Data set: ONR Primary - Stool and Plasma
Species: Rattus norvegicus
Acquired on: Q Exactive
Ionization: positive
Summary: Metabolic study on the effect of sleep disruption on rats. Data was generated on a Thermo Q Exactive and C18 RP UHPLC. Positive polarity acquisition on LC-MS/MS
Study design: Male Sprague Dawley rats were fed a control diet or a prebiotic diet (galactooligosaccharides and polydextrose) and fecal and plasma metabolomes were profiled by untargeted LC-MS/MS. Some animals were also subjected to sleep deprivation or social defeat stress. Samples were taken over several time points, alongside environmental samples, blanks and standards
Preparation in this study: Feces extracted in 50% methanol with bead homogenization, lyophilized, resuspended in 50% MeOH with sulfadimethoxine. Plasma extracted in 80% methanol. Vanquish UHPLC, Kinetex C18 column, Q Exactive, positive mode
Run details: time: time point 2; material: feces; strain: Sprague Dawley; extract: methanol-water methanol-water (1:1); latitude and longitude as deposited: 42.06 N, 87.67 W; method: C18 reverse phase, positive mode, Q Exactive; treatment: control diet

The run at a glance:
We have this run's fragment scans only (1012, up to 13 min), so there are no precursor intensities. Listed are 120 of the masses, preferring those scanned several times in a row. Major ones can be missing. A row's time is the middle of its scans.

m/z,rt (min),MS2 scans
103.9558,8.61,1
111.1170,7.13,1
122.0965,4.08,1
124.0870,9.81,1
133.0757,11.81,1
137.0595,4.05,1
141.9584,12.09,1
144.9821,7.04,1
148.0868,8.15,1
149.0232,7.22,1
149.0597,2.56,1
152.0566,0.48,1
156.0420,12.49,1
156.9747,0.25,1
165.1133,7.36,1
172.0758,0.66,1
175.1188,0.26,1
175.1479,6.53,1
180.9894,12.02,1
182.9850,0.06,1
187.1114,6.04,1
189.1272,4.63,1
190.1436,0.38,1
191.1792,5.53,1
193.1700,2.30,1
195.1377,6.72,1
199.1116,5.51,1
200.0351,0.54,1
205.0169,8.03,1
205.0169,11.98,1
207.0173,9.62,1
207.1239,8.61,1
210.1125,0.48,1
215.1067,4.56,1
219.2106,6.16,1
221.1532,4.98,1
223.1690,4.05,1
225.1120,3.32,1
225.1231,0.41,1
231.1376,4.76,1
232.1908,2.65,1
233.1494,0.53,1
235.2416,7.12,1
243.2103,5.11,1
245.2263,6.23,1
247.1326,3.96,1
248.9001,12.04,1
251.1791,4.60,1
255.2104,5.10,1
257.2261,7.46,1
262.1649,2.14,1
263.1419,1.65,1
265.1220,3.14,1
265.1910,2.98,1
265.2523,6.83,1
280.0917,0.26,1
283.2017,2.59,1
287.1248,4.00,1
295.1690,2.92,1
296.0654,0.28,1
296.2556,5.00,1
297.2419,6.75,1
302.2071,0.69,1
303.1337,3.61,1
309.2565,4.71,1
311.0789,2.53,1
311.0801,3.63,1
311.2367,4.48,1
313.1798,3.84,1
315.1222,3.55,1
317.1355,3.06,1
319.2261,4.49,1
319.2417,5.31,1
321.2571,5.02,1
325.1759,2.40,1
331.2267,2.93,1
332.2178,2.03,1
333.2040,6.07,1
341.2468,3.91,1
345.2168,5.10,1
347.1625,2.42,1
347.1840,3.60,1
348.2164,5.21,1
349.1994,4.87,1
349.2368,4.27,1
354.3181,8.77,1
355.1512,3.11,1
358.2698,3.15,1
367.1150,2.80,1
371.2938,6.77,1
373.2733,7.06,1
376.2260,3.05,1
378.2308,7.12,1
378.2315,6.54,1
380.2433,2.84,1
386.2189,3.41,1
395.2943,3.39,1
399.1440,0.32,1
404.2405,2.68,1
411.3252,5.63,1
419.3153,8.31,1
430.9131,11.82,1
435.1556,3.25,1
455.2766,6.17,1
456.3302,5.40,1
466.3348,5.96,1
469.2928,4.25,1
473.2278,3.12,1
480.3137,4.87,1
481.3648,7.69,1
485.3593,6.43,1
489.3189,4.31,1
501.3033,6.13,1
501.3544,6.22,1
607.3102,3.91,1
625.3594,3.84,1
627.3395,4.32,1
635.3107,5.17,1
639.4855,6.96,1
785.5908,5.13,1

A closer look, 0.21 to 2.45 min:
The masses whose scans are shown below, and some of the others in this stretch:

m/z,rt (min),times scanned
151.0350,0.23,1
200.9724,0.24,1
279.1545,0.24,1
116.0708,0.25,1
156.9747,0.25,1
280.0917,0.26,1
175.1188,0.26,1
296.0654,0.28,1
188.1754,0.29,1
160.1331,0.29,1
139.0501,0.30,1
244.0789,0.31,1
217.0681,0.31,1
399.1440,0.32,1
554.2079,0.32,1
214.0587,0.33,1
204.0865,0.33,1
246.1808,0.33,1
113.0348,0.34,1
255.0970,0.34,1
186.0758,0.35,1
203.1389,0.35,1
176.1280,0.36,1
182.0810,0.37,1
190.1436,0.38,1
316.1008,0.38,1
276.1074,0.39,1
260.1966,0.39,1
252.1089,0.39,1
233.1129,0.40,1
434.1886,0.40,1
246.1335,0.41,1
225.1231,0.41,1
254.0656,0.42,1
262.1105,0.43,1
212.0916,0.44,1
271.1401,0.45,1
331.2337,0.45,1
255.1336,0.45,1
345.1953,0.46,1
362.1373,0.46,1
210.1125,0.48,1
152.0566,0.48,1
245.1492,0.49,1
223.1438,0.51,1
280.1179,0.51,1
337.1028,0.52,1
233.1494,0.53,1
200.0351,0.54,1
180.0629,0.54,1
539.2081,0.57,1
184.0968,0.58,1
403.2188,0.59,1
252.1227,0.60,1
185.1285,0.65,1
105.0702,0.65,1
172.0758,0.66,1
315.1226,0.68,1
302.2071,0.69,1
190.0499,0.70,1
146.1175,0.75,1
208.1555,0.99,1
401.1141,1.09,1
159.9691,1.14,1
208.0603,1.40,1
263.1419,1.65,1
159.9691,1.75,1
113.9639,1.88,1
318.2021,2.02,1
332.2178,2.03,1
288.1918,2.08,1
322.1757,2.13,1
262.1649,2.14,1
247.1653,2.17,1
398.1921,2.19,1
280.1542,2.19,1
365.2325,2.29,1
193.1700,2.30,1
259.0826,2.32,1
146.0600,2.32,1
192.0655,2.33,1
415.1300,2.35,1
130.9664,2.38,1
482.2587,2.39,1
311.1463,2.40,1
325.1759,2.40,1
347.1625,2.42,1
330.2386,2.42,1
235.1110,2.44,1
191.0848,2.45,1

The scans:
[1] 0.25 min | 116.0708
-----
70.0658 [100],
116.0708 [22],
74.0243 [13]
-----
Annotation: Composition C5H10NO2+; not identified further. Likely class: Carboxylic acids and derivatives. May be an in-source fragment.
Assigned peaks:
  70.0658: C4H8N+
  74.0243: C2H4NO2+
  116.0708: C5H10NO2+ precursor

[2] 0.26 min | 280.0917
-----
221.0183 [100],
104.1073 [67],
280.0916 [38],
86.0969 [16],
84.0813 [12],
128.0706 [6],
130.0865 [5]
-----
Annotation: C8H20NO6P, seen as [M+Na]+; assigned to Glycero-3-phosphocholine, C[N+](C)(C)CCOP(=O)([O-])OCC(O)CO. Likely class: Glycerophospholipids.
Assigned peaks:
  84.0813: C5H10N+
  86.0969: C5H12N+
  104.1073: C5H14NO+ choline
  128.0706: C6H10NO2+
  130.0865: C6H12NO2+
  221.0183: C5H11NaO6P+ (piece *CCOP(=O)([O-])OCC(O)CO)
  280.0916: C8H20NNaO6P+ precursor
Chance of each structure for C8H20NO6P [M+Na]+:
  Glycero-3-phosphocholine, C[N+](C)(C)CCOP(=O)([O-])OCC(O)CO 0.96
  none of these 0.04

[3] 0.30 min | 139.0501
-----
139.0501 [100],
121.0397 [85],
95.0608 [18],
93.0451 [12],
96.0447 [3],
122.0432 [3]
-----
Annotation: Level 2: Urocanic acid | C6H6N2O2 | [M+H]+ | O=C(O)C=Cc1c[nH]cn1. Compound class: Organoheterocyclic compounds > Azoles.
Assigned peaks:
  93.0451: C5H5N2+
  95.0608: C5H7N2+
  121.0397: C6H5N2O+
  139.0501: C6H7N2O2+ precursor

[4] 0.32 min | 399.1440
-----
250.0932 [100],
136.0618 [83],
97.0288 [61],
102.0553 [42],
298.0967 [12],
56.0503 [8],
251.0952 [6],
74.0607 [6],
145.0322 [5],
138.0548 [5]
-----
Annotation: Level 2: S-adenosyl-L-methionine | C15H22N6O5S | [M+H]+ | C1(O)C(C[S+](C)CCC(N)C(=O)[O-])OC(n2cnc3c(N)ncnc32)C1O.
Assigned peaks:
  56.0503: C3H6N+
  74.0607: C3H8NO+
  97.0288: C5H5O2+
  102.0553: C4H8NO2+
  136.0618: C5H6N5+ protonated adenine
  145.0322: C6H9O2S+
  250.0932: C10H12N5O3+ (piece *CC1OC(n2cnc3c(N)ncnc32)C(O)C1O)
  298.0967: C11H16N5O3S+

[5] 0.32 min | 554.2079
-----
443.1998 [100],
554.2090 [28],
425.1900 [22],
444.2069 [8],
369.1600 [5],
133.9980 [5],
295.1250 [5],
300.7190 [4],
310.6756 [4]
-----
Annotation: Tentative composition C26H37ClN3O6S+.
Assigned peaks:
  369.1600: C24H21N2O2+
  425.1900: C24H29N2O3S+
  443.1998: C24H31N2O4S+
  554.2090: C26H37ClN3O6S+ precursor
Chance of each structure for C26H36ClN3O6S [M+H]+:
  COc1cc(COc2cc(N)c(Cl)cc2C(=O)CCC2CCN(CCNS(C)(=O)=O)CC2)cc(OC)c1 0.43
  none of these 0.57

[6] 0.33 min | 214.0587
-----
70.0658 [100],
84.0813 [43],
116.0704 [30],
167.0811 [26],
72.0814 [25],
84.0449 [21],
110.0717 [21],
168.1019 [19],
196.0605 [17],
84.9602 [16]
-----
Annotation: Composition C6H13KN3O3+; not identified further. This ion alone may not settle the call.
Assigned peaks:
  70.0658: C4H8N+
  72.0814: C4H10N+
  84.0449: C4H6NO+
  84.0813: C5H10N+
  110.0717: C5H8N3+
  116.0704: C5H10NO2+

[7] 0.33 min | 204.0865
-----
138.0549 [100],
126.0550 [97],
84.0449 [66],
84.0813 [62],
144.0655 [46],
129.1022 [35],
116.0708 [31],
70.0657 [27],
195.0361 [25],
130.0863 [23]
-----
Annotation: [M+H-H2O]+ of C8H15NO6; probably N-acetylglucosamine, CC(=O)NC1C(O)OC(CO)C(O)C1O or a near isomer. Likely class: Organooxygen compounds.
Assigned peaks:
  70.0657: C4H8N+
  84.0449: C4H6NO+
  84.0813: C5H10N+
  116.0708: C5H10NO2+
  126.0550: C6H8NO2+
  130.0863: C6H12NO2+
  138.0549: C7H8NO2+
  144.0655: C6H10NO3+
Chance of each structure for C8H15NO6 [M+H-H2O]+:
  N-acetylglucosamine, CC(=O)NC1C(O)OC(CO)C(O)C1O 0.42
  N-Acetyl-D-Mannosamine, CC(=O)NC(C=O)C(O)C(O)C(O)CO 0.05
  CC(=O)NC1C(O)C(O)OC(CO)C1O 0.04
  none of these 0.49

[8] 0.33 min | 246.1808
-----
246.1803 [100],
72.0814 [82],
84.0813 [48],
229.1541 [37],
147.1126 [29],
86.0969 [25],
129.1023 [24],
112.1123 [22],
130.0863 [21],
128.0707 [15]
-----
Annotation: Ion C11H24N3O3+, likely [M+H]+ of C11H23N3O3; structure open. Likely class: Carboxylic acids and derivatives.
Assigned peaks:
  72.0814: C4H10N+
  84.0813: C5H10N+
  86.0969: C5H12N+
  112.1123: C7H14N+
  128.0707: C6H10NO2+
  129.1023: C6H13N2O+
  130.0863: C6H12NO2+
  147.1126: C6H15N2O2+
  229.1541: C11H21N2O3+
  246.1803: C11H24N3O3+ precursor
Chance of each structure for C11H23N3O3 [M+H]+:
  N8-succinylspermidine, NCCCNCCCCNC(=O)CCC(=O)O 0.45
  none of these 0.55

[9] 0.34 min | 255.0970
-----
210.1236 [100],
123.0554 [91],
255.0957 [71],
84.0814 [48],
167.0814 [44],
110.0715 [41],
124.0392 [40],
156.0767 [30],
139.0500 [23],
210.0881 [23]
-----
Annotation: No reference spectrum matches. No confident formula. Precursor loses C5H8O4 to 123.0554. Fragments with one fitting formula: 167.0814 C8H11N2O2+, 139.0500 C6H7N2O2+, 124.0392 C6H6NO2+, 123.0554 C6H7N2O+, 110.0715 C5H8N3+.

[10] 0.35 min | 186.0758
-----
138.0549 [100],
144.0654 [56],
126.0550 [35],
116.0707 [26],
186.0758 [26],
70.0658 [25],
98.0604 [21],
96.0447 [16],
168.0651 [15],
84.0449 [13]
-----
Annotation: Elutes with scan 7, and together they fit one molecule, C8H15NO6, as [M+H-H2O]+ there and [M+H-2H2O]+ here. That would make the ion C8H12NO4+.
Assigned peaks:
  70.0658: C4H8N+
  84.0449: C4H6NO+
  96.0447: C5H6NO+
  98.0604: C5H8NO+
  116.0707: C5H10NO2+
  126.0550: C6H8NO2+
  138.0549: C7H8NO2+
  144.0654: C6H10NO3+
  168.0651: C8H10NO3+
  186.0758: C8H12NO4+ precursor

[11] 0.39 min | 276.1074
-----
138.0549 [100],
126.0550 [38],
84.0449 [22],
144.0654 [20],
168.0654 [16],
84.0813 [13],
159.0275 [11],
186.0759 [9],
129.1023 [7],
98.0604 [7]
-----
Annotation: Composition C11H18NO7+; not identified further. Likely class: Organooxygen compounds.
Assigned peaks:
  84.0449: C4H6NO+
  84.0813: C5H10N+
  98.0604: C5H8NO+
  126.0550: C6H8NO2+
  138.0549: C7H8NO2+
  144.0654: C6H10NO3+
  168.0654: C8H10NO3+
  186.0759: C8H12NO4+

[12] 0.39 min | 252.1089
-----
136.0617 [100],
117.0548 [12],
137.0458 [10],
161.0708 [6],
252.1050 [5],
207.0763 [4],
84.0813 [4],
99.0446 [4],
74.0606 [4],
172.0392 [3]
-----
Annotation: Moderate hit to Deoxyadenosine, Nc1ncnc2c1ncn2C1CC(O)C(CO)O1; C10H13N5O3 as [M+H]+. The formula is firmer than the structure.
Assigned peaks:
  99.0446: C5H7O2+
  117.0548: C5H9O3+
  136.0617: C5H6N5+

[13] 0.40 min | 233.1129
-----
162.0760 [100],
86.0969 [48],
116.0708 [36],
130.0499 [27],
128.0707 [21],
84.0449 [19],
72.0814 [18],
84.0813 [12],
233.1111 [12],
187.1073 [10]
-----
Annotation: Ion C9H17N2O5+, likely [M+H]+ of C9H16N2O5; structure open. Likely class: Carboxylic acids and derivatives.
Assigned peaks:
  72.0814: C4H10N+
  84.0449: C4H6NO+
  84.0813: C5H10N+
  86.0969: C5H12N+
  116.0708: C5H10NO2+
  128.0707: C6H10NO2+
  130.0499: C5H8NO3+
  162.0760: C6H12NO4+
  187.1073: C8H15N2O3+
  233.1111: C9H17N2O5+ precursor

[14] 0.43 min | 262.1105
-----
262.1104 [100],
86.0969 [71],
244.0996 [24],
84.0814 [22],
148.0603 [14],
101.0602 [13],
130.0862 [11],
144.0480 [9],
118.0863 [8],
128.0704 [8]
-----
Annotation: Tentative composition C11H20NO4S+. This scan alone may not settle the call.
Assigned peaks:
  84.0814: C5H10N+
  86.0969: C5H12N+
  101.0602: C5H9O2+
  118.0863: C5H12NO2+
  128.0704: C6H10NO2+
  130.0862: C6H12NO2+
  144.0480: C6H10NOS+
  148.0603: C5H10NO4+
  244.0996: C11H18NO3S+
  262.1104: C11H20NO4S+ precursor

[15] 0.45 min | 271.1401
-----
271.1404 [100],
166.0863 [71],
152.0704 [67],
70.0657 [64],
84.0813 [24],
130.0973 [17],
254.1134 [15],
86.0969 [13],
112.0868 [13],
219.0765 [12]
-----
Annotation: Composition C11H19N4O4+; not identified further. Likely class: Carboxylic acids and derivatives.
Assigned peaks:
  70.0657: C4H8N+
  84.0813: C5H10N+
  86.0969: C5H12N+
  112.0868: C5H10N3+
  130.0973: C5H12N3O+
  152.0704: C8H10NO2+
  166.0863: C9H12NO2+
  254.1134: C11H16N3O4+
  271.1404: C11H19N4O4+ precursor

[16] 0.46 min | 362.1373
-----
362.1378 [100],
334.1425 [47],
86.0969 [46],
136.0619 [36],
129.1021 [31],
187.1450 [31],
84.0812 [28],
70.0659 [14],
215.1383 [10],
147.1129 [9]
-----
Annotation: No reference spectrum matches. Formula candidates: C17H21ClN5O2+ 0.24; C16H21N5O3P+ 0.14. Precursor loses CO to 334.1425. Fragments with one fitting formula: 147.1129 C6H15N2O2+, 136.0619 C5H6N5+, 129.1021 C6H13N2O+, 86.0969 C5H12N+, 84.0812 C5H10N+.

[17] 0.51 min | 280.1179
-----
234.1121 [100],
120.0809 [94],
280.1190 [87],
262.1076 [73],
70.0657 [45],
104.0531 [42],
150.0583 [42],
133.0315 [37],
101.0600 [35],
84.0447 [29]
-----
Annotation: Composition C14H18NO5+; not identified further.
Assigned peaks:
  70.0657: C4H8N+
  84.0447: C4H6NO+
  101.0600: C5H9O2+
  120.0809: C8H10N+
  234.1121: C13H16NO3+
  262.1076: C14H16NO4+
  280.1190: C14H18NO5+ precursor

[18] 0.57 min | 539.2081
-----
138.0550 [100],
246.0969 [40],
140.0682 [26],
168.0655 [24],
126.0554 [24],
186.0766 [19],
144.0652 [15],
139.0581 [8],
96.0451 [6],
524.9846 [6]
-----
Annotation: Ion C21H35N2O14+, likely [M+H]+ of C21H34N2O14; structure open. Likely class: Organooxygen compounds.
Assigned peaks:
  96.0451: C5H6NO+
  126.0554: C6H8NO2+
  138.0550: C7H8NO2+
  144.0652: C6H10NO3+
  168.0655: C8H10NO3+
  186.0766: C8H12NO4+
  246.0969: C10H16NO6+
Chance of each structure for C21H34N2O14 [M+H]+:
  CC(=O)NC1C(OC2C(CO)OC(O)C(NC(C)=O)C2OC(C)C(=O)O)OC(CO)C(O)C1OC(C)=O (in silico) 0.09
  CC(=O)NC1C(OC2C(CO)OC(O)C(NC(C)=O)C2OC(C)=O)OC(CO)C(O)C1OC(C)C(=O)O (in silico) 0.08
  (DAG)(NAM)-None, CC(=O)NC1C(OC2C(CO)OC(O)C(NC(C)=O)C2OC(C)C(=O)O)OC(COC(C)=O)C(O)C1O 0.03
  none of these 0.80

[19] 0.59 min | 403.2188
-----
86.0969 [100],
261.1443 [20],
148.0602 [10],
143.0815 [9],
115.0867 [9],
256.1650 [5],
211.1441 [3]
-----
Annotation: Ion C17H31N4O7+, likely [M+H]+ of C17H30N4O7; structure open. Likely class: Polypeptides.
Assigned peaks:
  86.0969: C5H12N+
  115.0867: C5H11N2O+
  143.0815: C6H11N2O2+
  148.0602: C5H10NO4+
  256.1650: C12H22N3O3+
  261.1443: C11H21N2O5+

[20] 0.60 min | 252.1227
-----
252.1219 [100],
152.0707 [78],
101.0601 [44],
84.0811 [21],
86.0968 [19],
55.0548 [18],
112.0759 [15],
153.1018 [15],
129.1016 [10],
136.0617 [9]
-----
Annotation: Composition C13H18NO4+; not identified further.
Assigned peaks:
  55.0548: C4H7+
  84.0811: C5H10N+
  86.0968: C5H12N+
  101.0601: C5H9O2+
  112.0759: C6H10NO+
  152.0707: C8H10NO2+
  252.1219: C13H18NO4+ precursor

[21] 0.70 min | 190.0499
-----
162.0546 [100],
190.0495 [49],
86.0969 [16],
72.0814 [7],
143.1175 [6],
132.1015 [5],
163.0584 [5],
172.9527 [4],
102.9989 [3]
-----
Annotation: Ion C10H8NO3+, likely [M+H]+ of C10H7NO3; structure open.
Assigned peaks:
  162.0546: C9H8NO2+
  190.0495: C10H8NO3+ precursor

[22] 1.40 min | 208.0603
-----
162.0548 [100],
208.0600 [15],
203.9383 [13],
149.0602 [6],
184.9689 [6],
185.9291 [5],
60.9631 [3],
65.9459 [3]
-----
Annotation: Ion C10H10NO4+, likely [M+H]+ of C10H9NO4; structure open.
Assigned peaks:
  149.0602: C9H9O2+
  162.0548: C9H8NO2+
  208.0600: C10H10NO4+ precursor

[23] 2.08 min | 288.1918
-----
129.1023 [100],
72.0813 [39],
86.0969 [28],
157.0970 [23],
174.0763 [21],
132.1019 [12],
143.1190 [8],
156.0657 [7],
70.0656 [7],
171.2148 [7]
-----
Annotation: Ion C13H26N3O4+, likely [M+H]+ of C13H25N3O4; structure open.
Assigned peaks:
  70.0656: C4H8N+
  72.0813: C4H10N+
  86.0969: C5H12N+
  129.1023: C6H13N2O+
  132.1019: C6H14NO2+
  143.1190: C7H15N2O+
  156.0657: C7H10NO3+
  157.0970: C7H13N2O2+
  174.0763: C7H12NO4+
Chance of each structure for C13H25N3O4 [M+H]+:
  Gly-Val-Leu, CC(C)CC(NC(=O)C(NC(=O)CN)C(C)C)C(=O)O 0.32
  Gly-Val-Ile, CCC(C)C(NC(=O)C(NC(=O)CN)C(C)C)C(=O)O 0.07
  none of these 0.61

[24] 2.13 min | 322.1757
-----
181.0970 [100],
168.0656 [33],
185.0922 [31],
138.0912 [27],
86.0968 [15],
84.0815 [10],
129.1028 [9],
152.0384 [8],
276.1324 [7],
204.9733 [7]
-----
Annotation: Tentative composition C16H24N3O4+. This ion alone may not settle the call.
Assigned peaks:
  84.0815: C5H10N+
  86.0968: C5H12N+
  129.1028: C6H13N2O+
  138.0912: C8H12NO+
  168.0656: C8H10NO3+
  181.0970: C9H13N2O2+
  185.0922: C8H13N2O3+

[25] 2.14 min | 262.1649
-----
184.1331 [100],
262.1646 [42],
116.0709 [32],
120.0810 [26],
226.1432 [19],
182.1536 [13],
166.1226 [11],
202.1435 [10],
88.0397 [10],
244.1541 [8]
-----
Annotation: Ion C12H24NO5+, likely [M+H]+ of C12H23NO5; structure open.
Assigned peaks:
  88.0397: C3H6NO2+
  116.0709: C5H10NO2+
  120.0810: C8H10N+
  166.1226: C10H16NO+
  182.1536: C11H20NO+
  184.1331: C10H18NO2+
  202.1435: C10H20NO3+
  226.1432: C12H20NO3+
  244.1541: C12H22NO4+
  262.1646: C12H24NO5+ precursor

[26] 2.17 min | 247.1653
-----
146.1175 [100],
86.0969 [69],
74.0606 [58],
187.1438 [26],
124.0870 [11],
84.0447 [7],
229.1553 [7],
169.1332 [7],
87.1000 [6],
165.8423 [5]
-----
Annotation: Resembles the [M+H]+ spectrum of Thr-Ile (CCC(C)C(NC(=O)C(N)C(C)O)C(=O)O, m/z 233.1496); the precursor differs by +CH2. Formula C11H22N2O4, [M+H]+. Most simply one more CH2 (methylated form or homolog), position undetermined. Treat the relationship as a lead only.
Assigned peaks:
  74.0606: C3H8NO+
  84.0447: C4H6NO+
  86.0969: C5H12N+
  146.1175: C7H16NO2+
  169.1332: C9H17N2O+
  187.1438: C9H19N2O2+
  229.1553: C11H21N2O3+

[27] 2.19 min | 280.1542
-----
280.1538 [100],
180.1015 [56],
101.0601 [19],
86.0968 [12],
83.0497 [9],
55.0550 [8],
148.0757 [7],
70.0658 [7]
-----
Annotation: Composition C15H22NO4+; not identified further.
Assigned peaks:
  55.0550: C4H7+
  70.0658: C4H8N+
  83.0497: C5H7O+
  86.0968: C5H12N+
  101.0601: C5H9O2+
  148.0757: C9H10NO+
  180.1015: C10H14NO2+
  280.1538: C15H22NO4+ precursor

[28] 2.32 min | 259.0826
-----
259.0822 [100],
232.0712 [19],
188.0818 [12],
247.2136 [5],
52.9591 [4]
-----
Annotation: Ion C12H11N4O3+, likely [M+H]+ of C12H10N4O3; structure open. Likely class: Pteridines and derivatives. This scan alone may not settle the call.
Assigned peaks:
  188.0818: C10H10N3O+
  232.0712: C11H10N3O3+
  259.0822: C12H11N4O3+ precursor
Chance of each structure for C12H10N4O3 [M+H]+:
  8-methoxy-7-methyl-1H-benzo[g]pteridine-2,4-dione, COc1cc2nc3[nH]c(=O)[nH]c(=O)c3nc2cc1C 0.09
  11-hydroxylumichrome, Cc1cc2nc3[nH]c(=O)[nH]c(=O)c3nc2cc1CO 0.06
  none of these 0.85

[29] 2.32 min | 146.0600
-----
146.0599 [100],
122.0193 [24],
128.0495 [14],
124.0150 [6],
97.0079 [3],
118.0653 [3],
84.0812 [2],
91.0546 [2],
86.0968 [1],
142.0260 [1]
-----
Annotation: Composition C9H8NO+; not identified further. May be an in-source fragment.

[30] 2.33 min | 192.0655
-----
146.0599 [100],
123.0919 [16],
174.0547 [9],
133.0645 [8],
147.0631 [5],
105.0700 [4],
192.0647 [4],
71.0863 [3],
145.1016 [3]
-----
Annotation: [M+H]+ of C10H9NO3, probably (2-oxo-2,3-dihydro-1H-indol-3-yl)acetic acid, O=C(O)CC1C(O)=Nc2ccccc21. Likely class: Indoles and derivatives.
Assigned peaks:
  105.0700: C8H9+
  133.0645: C9H9O+
  146.0599: C9H8NO+
  174.0547: C10H8NO2+
  192.0647: C10H10NO3+ precursor
Chance of each structure for C10H9NO3 [M+H]+:
  (2-oxo-2,3-dihydro-1H-indol-3-yl)acetic acid, O=C(O)CC1C(O)=Nc2ccccc21 0.75
  4-hydroxy-1,2-dihydroquinoline-2-carboxylic acid, O=C(O)C1C=C(O)c2ccccc2N1 0.03
  none of these 0.22

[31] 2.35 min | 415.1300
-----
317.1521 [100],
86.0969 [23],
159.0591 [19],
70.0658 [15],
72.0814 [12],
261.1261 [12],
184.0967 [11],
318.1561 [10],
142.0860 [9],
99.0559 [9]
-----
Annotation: Composition C14H28N2O8PS+; not identified further.

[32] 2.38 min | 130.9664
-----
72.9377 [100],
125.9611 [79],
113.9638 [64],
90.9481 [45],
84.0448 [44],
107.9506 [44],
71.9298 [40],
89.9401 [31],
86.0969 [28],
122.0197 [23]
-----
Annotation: Likely inorganic or metal-containing ion.

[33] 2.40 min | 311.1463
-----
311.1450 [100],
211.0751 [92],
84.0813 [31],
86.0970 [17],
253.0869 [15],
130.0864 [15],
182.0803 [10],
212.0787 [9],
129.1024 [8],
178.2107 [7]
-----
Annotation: Tentative composition C12H19N6O4+. This ion alone may not settle the call.

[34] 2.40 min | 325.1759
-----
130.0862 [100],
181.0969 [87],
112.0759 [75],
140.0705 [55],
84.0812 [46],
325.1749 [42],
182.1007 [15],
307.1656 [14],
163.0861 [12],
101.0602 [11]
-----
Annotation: Tentative composition C16H25N2O5+.
Assigned peaks:
  84.0812: C5H10N+
  101.0602: C5H9O2+
  112.0759: C6H10NO+
  130.0862: C6H12NO2+
  140.0705: C7H10NO2+
  163.0861: C9H11N2O+
  181.0969: C9H13N2O2+
  307.1656: C16H23N2O4+
  325.1749: C16H25N2O5+ precursor

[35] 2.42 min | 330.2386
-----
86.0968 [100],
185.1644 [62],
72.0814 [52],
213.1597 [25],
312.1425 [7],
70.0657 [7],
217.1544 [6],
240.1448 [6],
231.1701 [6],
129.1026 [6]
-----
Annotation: Ion C16H32N3O4+, likely [M+H]+ of C16H31N3O4; structure open.
Assigned peaks:
  70.0657: C4H8N+
  72.0814: C4H10N+
  86.0968: C5H12N+
  129.1026: C6H13N2O+
  185.1644: C10H21N2O+
  213.1597: C11H21N2O2+
  217.1544: C10H21N2O3+
  231.1701: C11H23N2O3+
Chance of each structure for C16H31N3O4 [M+H]+:
  Leu-Val-Val, CC(C)CC(N)C(=O)NC(C(=O)NC(C(=O)O)C(C)C)C(C)C 0.11
  Ile-Val-Val, CCC(C)C(N)C(=O)NC(C(=O)NC(C(=O)O)C(C)C)C(C)C 0.05
  Val-Ile-Val, CCC(C)C(NC(=O)C(N)C(C)C)C(=O)NC(C(=O)O)C(C)C 0.05
  Val-Leu-Val, CC(C)CC(NC(=O)C(N)C(C)C)C(=O)NC(C(=O)O)C(C)C 0.03
  none of these 0.76

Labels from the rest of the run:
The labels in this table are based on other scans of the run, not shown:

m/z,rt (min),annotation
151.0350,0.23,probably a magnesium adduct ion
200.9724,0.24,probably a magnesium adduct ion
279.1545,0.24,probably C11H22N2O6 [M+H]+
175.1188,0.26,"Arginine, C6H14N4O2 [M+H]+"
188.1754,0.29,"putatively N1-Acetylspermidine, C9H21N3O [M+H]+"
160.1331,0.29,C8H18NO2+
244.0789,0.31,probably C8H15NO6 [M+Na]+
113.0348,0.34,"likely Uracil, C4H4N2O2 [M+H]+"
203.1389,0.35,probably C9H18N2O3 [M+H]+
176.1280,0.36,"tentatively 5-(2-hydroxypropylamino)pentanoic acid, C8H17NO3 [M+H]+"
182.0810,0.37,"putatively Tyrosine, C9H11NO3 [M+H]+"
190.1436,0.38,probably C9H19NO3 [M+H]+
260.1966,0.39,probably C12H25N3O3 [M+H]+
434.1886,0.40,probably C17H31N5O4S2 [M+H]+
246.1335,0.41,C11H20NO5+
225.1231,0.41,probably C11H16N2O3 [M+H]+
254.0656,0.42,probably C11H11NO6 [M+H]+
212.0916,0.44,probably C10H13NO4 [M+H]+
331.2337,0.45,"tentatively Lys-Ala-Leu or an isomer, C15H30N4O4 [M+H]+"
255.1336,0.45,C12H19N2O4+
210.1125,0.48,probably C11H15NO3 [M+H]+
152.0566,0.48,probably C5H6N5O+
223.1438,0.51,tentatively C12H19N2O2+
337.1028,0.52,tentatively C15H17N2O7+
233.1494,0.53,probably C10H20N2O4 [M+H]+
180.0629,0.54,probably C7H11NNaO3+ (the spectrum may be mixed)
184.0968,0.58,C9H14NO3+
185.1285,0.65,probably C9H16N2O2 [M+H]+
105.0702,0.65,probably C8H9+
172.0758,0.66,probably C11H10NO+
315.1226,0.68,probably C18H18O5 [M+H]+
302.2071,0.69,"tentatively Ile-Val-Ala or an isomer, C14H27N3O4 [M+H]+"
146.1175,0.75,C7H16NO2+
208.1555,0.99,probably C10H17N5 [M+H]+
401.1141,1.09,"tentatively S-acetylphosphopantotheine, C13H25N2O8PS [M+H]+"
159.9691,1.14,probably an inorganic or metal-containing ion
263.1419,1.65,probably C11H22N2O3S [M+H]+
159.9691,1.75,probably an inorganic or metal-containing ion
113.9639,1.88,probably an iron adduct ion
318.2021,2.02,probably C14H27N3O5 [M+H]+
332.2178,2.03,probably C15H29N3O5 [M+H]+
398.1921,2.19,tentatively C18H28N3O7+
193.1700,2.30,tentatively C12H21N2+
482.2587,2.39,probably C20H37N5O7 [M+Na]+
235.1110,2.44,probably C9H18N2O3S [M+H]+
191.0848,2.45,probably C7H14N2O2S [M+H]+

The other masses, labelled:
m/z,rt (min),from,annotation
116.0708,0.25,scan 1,C5H10NO2+
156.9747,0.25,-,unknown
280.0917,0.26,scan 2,"Glycero-3-phosphocholine, C8H20NO6P [M+Na]+"
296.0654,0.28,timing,probably [M+K]+ of the molecule that gives 280.0917 (Glycero-3-phosphocholine)
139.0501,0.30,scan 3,"putatively Urocanic acid, C6H6N2O2 [M+H]+"
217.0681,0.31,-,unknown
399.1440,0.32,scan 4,"putatively S-adenosyl-L-methionine, C15H22N6O5S [M+H]+"
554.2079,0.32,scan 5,tentatively C26H37ClN3O6S+
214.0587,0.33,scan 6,probably C6H13KN3O3+
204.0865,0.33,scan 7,"likely N-acetylglucosamine or an isomer, C8H15NO6 [M+H-H2O]+"
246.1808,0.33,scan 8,probably C11H23N3O3 [M+H]+
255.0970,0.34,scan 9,unknown
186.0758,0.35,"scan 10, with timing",probably [M+H-2H2O]+ of the molecule that gives 204.0865 (likely N-acetylglucosamine or an isomer)
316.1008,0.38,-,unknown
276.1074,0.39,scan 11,C11H18NO7+
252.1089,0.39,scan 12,"tentatively Deoxyadenosine or an isomer, C10H13N5O3 [M+H]+"
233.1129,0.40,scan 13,probably C9H16N2O5 [M+H]+
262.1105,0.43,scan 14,tentatively C11H20NO4S+
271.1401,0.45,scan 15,C11H19N4O4+
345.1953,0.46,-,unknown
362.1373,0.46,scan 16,unknown
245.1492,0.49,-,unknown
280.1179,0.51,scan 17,C14H18NO5+
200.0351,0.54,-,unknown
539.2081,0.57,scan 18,probably C21H34N2O14 [M+H]+
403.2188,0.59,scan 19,probably C17H30N4O7 [M+H]+
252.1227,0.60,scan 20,C13H18NO4+
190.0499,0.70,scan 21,probably C10H7NO3 [M+H]+
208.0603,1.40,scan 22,probably C10H9NO4 [M+H]+
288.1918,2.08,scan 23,probably C13H25N3O4 [M+H]+
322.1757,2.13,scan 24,tentatively C16H24N3O4+
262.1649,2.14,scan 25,probably C12H23NO5 [M+H]+
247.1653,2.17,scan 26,probably C11H22N2O4 [M+H]+
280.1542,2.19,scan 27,C15H22NO4+
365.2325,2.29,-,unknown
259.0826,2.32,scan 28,probably C12H10N4O3 [M+H]+
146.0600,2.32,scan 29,probably C9H8NO+
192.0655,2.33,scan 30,"likely (2-oxo-2,3-dihydro-1H-indol-3-yl)acetic acid, C10H9NO3 [M+H]+"
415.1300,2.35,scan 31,probably C14H28N2O8PS+
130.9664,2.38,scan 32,probably an inorganic or metal-containing ion
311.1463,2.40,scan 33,tentatively C12H19N6O4+
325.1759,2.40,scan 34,tentatively C16H25N2O5+
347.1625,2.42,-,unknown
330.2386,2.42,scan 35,probably C16H31N3O4 [M+H]+

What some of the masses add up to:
- At 0.26 min, 2 masses probably come from one molecule, Glycero-3-phosphocholine (C8H20NO6P): 280.0917 [M+Na]+ and 296.0654 [M+K]+.
- At 0.33 min, 2 masses probably come from one molecule, likely N-acetylglucosamine or an isomer (C8H15NO6): 204.0865 [M+H-H2O]+ and 186.0758 [M+H-2H2O]+.